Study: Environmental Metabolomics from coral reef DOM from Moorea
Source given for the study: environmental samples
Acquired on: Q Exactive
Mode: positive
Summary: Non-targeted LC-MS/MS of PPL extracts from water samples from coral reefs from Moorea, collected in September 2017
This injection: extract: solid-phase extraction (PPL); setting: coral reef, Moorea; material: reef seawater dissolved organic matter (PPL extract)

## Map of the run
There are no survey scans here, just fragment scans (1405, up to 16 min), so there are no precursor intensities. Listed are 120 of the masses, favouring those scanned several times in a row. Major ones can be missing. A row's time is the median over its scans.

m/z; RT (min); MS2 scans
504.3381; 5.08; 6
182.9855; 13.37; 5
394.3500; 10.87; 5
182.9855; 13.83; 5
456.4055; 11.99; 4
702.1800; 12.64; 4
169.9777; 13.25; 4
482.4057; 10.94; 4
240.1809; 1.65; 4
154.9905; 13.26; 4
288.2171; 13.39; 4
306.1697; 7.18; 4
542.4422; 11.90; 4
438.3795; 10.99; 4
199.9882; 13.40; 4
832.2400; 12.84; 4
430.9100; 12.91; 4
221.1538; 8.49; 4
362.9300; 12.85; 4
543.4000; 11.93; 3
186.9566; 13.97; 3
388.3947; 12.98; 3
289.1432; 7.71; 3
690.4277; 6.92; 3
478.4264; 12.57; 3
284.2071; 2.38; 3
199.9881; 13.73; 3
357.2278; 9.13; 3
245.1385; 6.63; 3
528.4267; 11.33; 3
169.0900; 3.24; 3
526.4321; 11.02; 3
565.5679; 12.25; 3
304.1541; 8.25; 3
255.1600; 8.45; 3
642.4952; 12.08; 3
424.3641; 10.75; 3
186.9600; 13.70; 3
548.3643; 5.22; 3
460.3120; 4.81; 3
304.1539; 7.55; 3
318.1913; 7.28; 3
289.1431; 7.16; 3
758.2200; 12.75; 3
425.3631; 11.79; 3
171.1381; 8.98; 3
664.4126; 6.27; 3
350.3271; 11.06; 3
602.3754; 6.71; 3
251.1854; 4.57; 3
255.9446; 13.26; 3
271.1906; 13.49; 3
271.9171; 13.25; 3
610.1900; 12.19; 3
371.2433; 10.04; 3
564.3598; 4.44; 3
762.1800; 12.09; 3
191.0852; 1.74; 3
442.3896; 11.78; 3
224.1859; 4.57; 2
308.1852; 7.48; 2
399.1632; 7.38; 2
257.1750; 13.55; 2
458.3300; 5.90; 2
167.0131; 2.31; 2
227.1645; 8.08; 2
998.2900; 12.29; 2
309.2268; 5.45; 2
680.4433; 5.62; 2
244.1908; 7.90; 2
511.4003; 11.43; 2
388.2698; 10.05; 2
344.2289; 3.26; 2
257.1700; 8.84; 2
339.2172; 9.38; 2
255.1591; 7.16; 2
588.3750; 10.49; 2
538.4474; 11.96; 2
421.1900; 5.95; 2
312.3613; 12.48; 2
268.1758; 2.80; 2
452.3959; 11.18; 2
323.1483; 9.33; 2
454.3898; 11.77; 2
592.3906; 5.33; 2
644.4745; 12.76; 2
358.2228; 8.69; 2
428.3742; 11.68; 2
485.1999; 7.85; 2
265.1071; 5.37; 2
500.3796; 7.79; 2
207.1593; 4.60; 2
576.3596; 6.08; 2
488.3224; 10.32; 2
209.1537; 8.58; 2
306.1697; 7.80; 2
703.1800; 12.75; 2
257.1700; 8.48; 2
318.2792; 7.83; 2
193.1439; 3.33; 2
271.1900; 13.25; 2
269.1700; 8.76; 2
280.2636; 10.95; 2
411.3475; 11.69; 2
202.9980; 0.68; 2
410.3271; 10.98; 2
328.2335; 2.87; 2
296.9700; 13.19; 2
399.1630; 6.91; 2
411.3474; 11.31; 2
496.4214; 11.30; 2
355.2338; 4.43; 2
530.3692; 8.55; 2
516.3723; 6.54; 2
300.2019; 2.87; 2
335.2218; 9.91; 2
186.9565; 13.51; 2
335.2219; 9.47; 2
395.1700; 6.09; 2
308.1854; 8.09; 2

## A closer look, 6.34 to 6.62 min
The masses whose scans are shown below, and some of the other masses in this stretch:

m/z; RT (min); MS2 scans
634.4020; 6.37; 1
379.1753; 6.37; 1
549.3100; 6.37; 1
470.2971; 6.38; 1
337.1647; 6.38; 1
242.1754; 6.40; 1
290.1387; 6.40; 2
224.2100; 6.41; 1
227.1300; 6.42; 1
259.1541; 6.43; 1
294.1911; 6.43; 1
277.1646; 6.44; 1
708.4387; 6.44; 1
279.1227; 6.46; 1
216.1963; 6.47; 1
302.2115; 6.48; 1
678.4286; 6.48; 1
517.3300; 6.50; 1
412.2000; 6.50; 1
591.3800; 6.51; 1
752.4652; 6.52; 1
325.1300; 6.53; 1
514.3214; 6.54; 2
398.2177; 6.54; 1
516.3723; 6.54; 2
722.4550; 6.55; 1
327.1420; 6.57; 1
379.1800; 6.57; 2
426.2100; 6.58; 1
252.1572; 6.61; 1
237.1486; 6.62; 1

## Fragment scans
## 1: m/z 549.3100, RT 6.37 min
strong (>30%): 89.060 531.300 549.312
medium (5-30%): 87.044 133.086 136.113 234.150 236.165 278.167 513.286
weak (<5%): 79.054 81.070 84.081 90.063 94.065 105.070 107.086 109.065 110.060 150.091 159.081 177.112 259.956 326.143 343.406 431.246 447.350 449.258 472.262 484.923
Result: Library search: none. No formula scored well. Neutral losses: H2O to 531.300. Low-mass fragments fit 150.091 C9H12NO+, 136.113 C9H14N+, 133.086 C6H13O3+, 110.060 C6H8NO+, 107.086 C8H11+, 105.070 C8H9+, 89.060 C4H9O2+, 87.044 C4H7O2+, 81.070 C6H9+. Often a marker: 133.086 (polyethylene glycol unit), 89.060 (polyethylene glycol unit); isomers are possible.

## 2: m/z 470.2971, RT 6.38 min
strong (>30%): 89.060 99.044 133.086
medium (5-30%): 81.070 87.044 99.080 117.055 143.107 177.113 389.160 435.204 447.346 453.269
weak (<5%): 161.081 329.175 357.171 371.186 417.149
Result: Likely formula C21H40O10 ([M+NH4]+, ion C21H44NO10+).
Fragment ions:
m/z 453.269 C21H41O10+
m/z 177.113 C8H17O4+
m/z 161.081 C7H13O4+
m/z 143.107 C8H15O2+
m/z 133.086 C6H13O3+
m/z 117.055 C5H9O3+
m/z 99.080 C6H11O+
m/z 99.044 C5H7O2+
m/z 89.060 C4H9O2+
m/z 87.044 C4H7O2+
m/z 81.070 C6H9+

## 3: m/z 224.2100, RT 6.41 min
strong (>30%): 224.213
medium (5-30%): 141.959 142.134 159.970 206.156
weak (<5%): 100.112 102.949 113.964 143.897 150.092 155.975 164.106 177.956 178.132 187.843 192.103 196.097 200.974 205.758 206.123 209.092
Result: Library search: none. No formula scored well. Low-mass fragments fit 100.112 C6H14N+.

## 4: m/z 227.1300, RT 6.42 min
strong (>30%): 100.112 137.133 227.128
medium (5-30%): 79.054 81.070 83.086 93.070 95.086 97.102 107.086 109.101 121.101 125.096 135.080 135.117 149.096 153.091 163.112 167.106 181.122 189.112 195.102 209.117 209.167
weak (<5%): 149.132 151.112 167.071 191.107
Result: Likely formula C12H18O4 ([M+H]+, ion C12H19O4+).
Fragment ions:
m/z 227.128 C12H19O4+ precursor
m/z 209.117 C12H17O3+
m/z 195.102 C11H15O3+
m/z 189.112 C9H17O4+
m/z 181.122 C11H17O2+
m/z 167.106 C10H15O2+
m/z 167.071 C9H11O3+
m/z 163.112 C11H15O+
m/z 153.091 C9H13O2+
m/z 149.096 C10H13O+
m/z 137.133 C10H17+
m/z 135.117 C10H15+
m/z 135.080 C9H11O+
m/z 125.096 C8H13O+
m/z 121.101 C9H13+
m/z 109.101 C8H13+
m/z 107.086 C8H11+
m/z 97.102 C7H13+
m/z 95.086 C7H11+
m/z 93.070 C7H9+
m/z 83.086 C6H11+
m/z 81.070 C6H9+
m/z 79.054 C6H7+

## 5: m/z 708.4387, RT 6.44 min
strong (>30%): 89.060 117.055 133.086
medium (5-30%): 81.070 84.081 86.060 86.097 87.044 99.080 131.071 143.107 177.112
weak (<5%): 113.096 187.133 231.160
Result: Best ion formula, uncertain: C31H66NO16+.
Fragment ions:
m/z 177.112 C8H17O4+
m/z 143.107 C8H15O2+
m/z 133.086 C6H13O3+
m/z 131.071 C6H11O3+
m/z 117.055 C5H9O3+
m/z 99.080 C6H11O+
m/z 89.060 C4H9O2+
m/z 87.044 C4H7O2+
m/z 81.070 C6H9+

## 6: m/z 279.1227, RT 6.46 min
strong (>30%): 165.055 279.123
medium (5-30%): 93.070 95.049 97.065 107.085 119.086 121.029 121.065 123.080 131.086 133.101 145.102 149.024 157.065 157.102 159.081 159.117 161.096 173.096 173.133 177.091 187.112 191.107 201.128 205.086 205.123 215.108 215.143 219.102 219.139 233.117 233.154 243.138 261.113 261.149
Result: Ion formula C15H19O5+; adduct and structure open.
Fragment ions:
m/z 279.123 C15H19O5+ precursor
m/z 261.113 C15H17O4+
m/z 233.117 C14H17O3+
m/z 219.102 C13H15O3+
m/z 205.123 C13H17O2+
m/z 205.086 C12H13O3+
m/z 201.128 C14H17O+
m/z 191.107 C12H15O2+
m/z 187.112 C13H15O+
m/z 177.091 C11H13O2+
m/z 173.133 C13H17+
m/z 173.096 C12H13O+
m/z 165.055 C9H9O3+
m/z 161.096 C11H13O+
m/z 159.117 C12H15+
m/z 159.081 C11H11O+
m/z 157.102 C12H13+
m/z 157.065 C11H9O+
m/z 149.024 C8H5O3+
m/z 145.102 C11H13+
m/z 133.101 C10H13+
m/z 131.086 C10H11+
m/z 123.080 C8H11O+
m/z 121.065 C8H9O+
m/z 121.029 C7H5O2+
m/z 119.086 C9H11+
m/z 107.085 C8H11+
m/z 97.065 C6H9O+
m/z 95.049 C6H7O+
m/z 93.070 C7H9+

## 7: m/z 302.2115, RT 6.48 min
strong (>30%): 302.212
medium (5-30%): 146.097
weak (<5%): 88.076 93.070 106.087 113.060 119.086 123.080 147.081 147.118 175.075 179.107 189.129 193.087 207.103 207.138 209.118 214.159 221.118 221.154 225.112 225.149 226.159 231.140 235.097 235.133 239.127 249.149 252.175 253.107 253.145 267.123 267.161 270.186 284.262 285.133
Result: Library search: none. No formula scored well. Neutral losses: CH4O to 270.186. Low-mass fragments fit 146.097 C10H12N+, 119.086 C9H11+, 113.060 C6H9O2+, 106.087 C4H12NO2+, 93.070 C7H9+, 88.076 C4H10NO+.

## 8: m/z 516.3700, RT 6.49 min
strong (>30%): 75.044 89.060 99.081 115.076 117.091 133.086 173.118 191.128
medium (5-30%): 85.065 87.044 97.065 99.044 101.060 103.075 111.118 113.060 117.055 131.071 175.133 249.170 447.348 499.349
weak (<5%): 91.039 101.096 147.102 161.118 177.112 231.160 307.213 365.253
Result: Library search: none. No formula scored well. Low-mass fragments fit 173.118 C9H17O3+, 133.086 C6H13O3+, 131.071 C6H11O3+, 117.091 C6H13O2+, 117.055 C5H9O3+, 115.076 C6H11O2+, 113.060 C6H9O2+, 111.118 C8H15+, 103.075 C5H11O2+, 101.060 C5H9O2+, 99.081 C6H11O+, 99.044 C5H7O2+, 97.065 C6H9O+, 89.060 C4H9O2+, 87.044 C4H7O2+, 85.065 C5H9O+, 75.044 C3H7O2+. Often a marker: 133.086 (polyethylene glycol unit), 89.060 (polyethylene glycol unit); isomers are possible.

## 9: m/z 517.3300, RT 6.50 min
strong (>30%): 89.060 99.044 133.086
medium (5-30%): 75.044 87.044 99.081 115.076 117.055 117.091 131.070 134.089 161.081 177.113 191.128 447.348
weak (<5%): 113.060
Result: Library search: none. Tentative formulas, best first: C27H50O7P+ 0.55; C26H49N2O6S+ 0.14. The first would be C27H49O7P as [M+H]+. If C27H50O7P+: fragments: 191.128 C9H19O4+, 161.081 C7H13O4+, 131.070 C6H11O3+, 117.091 C6H13O2+, 117.055 C5H9O3+, 115.076 C6H11O2+, 99.081 C6H11O+, 99.044 C5H7O2+, 87.044 C4H7O2+, 75.044 C3H7O2+.

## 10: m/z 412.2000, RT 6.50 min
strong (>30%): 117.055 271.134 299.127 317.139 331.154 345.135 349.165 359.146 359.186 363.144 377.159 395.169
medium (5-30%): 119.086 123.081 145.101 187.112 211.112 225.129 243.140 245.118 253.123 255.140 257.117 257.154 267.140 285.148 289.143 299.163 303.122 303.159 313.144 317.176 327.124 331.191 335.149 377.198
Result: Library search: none. No formula scored well. Low-mass fragments fit 145.101 C11H13+, 123.081 C8H11O+, 119.086 C9H11+, 117.055 C5H9O3+.

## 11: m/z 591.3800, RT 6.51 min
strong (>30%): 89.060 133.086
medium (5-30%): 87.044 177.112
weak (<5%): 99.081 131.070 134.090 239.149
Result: Likely formula C26H52O13 ([M+NH4]+, ion C26H56NO13+). What was isolated is the M+1 isotope of that ion.

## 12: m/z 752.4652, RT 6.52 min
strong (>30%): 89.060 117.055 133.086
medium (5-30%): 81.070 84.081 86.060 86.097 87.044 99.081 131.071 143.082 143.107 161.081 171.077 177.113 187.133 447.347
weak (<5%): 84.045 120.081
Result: Best ion formula, uncertain: C33H70NO17+.
Fragment ions:
m/z 187.133 C10H19O3+
m/z 177.113 C8H17O4+
m/z 161.081 C7H13O4+
m/z 143.107 C8H15O2+
m/z 133.086 C6H13O3+
m/z 131.071 C6H11O3+
m/z 117.055 C5H9O3+
m/z 99.081 C6H11O+
m/z 89.060 C4H9O2+
m/z 87.044 C4H7O2+
m/z 81.070 C6H9+

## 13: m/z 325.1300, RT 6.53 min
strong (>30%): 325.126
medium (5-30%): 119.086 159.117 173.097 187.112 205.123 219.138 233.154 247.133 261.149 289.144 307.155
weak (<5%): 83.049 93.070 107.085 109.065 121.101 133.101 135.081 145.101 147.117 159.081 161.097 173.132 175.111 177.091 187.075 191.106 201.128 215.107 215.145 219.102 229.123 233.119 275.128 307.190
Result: Likely calcium adduct ion: CaC13H23N3O4+.

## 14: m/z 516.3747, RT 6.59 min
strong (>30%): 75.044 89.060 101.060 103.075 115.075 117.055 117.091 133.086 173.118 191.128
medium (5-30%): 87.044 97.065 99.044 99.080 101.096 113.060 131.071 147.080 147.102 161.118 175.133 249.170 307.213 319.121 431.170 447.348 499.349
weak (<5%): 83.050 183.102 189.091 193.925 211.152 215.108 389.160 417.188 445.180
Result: Likely formula C24H50O10 ([M+NH4]+, ion C24H54NO10+). Likely class: Organooxygen compounds.
Fragment ions:
m/z 499.349 C24H51O10+
m/z 249.170 C12H25O5+
m/z 191.128 C9H19O4+
m/z 189.091 C12H13O2+
m/z 183.102 C10H15O3+
m/z 175.133 C9H19O3+
m/z 173.118 C9H17O3+
m/z 161.118 C8H17O3+
m/z 147.102 C7H15O3+
m/z 147.080 C10H11O+
m/z 133.086 C6H13O3+
m/z 131.071 C6H11O3+
m/z 117.091 C6H13O2+
m/z 117.055 C5H9O3+
m/z 115.075 C6H11O2+
m/z 113.060 C6H9O2+
m/z 103.075 C5H11O2+
m/z 101.096 C6H13O+
m/z 101.060 C5H9O2+
m/z 99.080 C6H11O+
m/z 99.044 C5H7O2+
m/z 97.065 C6H9O+
m/z 89.060 C4H9O2+
m/z 87.044 C4H7O2+
m/z 83.050 C5H7O+
m/z 75.044 C3H7O2+

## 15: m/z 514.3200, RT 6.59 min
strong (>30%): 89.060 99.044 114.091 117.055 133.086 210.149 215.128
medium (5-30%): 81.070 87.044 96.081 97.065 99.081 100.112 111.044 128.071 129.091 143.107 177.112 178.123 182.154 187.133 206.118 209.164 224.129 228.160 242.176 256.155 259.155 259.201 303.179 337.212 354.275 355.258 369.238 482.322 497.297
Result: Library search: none. No formula scored well. Low-mass fragments fit 143.107 C8H15O2+, 133.086 C6H13O3+, 129.091 C7H13O2+, 128.071 C6H10NO2+, 117.055 C5H9O3+, 114.091 C6H12NO+, 111.044 C6H7O2+, 100.112 C6H14N+, 99.081 C6H11O+, 99.044 C5H7O2+, 97.065 C6H9O+, 96.081 C6H10N+, 89.060 C4H9O2+, 87.044 C4H7O2+, 81.070 C6H9+. Often a marker: 133.086 (polyethylene glycol unit), 89.060 (polyethylene glycol unit); isomers are possible.

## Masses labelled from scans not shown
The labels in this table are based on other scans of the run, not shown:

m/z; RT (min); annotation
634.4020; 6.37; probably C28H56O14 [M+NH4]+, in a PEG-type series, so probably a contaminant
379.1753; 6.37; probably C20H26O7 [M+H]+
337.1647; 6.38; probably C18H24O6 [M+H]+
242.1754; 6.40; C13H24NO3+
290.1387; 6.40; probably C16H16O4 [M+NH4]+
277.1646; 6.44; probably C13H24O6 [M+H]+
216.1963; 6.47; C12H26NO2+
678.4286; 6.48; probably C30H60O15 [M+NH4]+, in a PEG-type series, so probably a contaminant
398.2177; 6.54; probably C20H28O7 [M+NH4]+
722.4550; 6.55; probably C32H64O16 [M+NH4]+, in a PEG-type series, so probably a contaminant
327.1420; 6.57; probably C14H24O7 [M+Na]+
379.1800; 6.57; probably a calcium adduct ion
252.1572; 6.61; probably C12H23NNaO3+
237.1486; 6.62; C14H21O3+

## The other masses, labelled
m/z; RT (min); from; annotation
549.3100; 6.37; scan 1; unknown
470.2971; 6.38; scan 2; probably C21H40O10 [M+NH4]+
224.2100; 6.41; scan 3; unknown
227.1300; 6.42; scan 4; probably C12H18O4 [M+H]+
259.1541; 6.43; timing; probably [M+H-H2O]+ of the molecule that gives 277.1646 (C13H24O6)
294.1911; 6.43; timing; probably [M+NH4]+ of the molecule that gives 277.1646 (C13H24O6)
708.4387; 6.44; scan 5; tentatively C31H66NO16+, in a PEG-type series, so probably a contaminant
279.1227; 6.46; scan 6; C15H19O5+
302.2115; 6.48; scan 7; unknown
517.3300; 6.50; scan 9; unknown
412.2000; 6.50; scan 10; unknown
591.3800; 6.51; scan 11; perhaps an isotope peak of C26H56NO13+
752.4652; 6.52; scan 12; tentatively C33H70NO17+, in a PEG-type series, so probably a contaminant
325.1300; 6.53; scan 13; probably a calcium adduct ion
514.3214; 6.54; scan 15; unknown
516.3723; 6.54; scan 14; probably C24H50O10 [M+NH4]+
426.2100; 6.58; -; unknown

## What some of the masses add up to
- At 6.44 min, 3 masses probably come from one molecule, C13H24O6: 277.1646 [M+H]+, 294.1911 [M+NH4]+ and 259.1541 [M+H-H2O]+.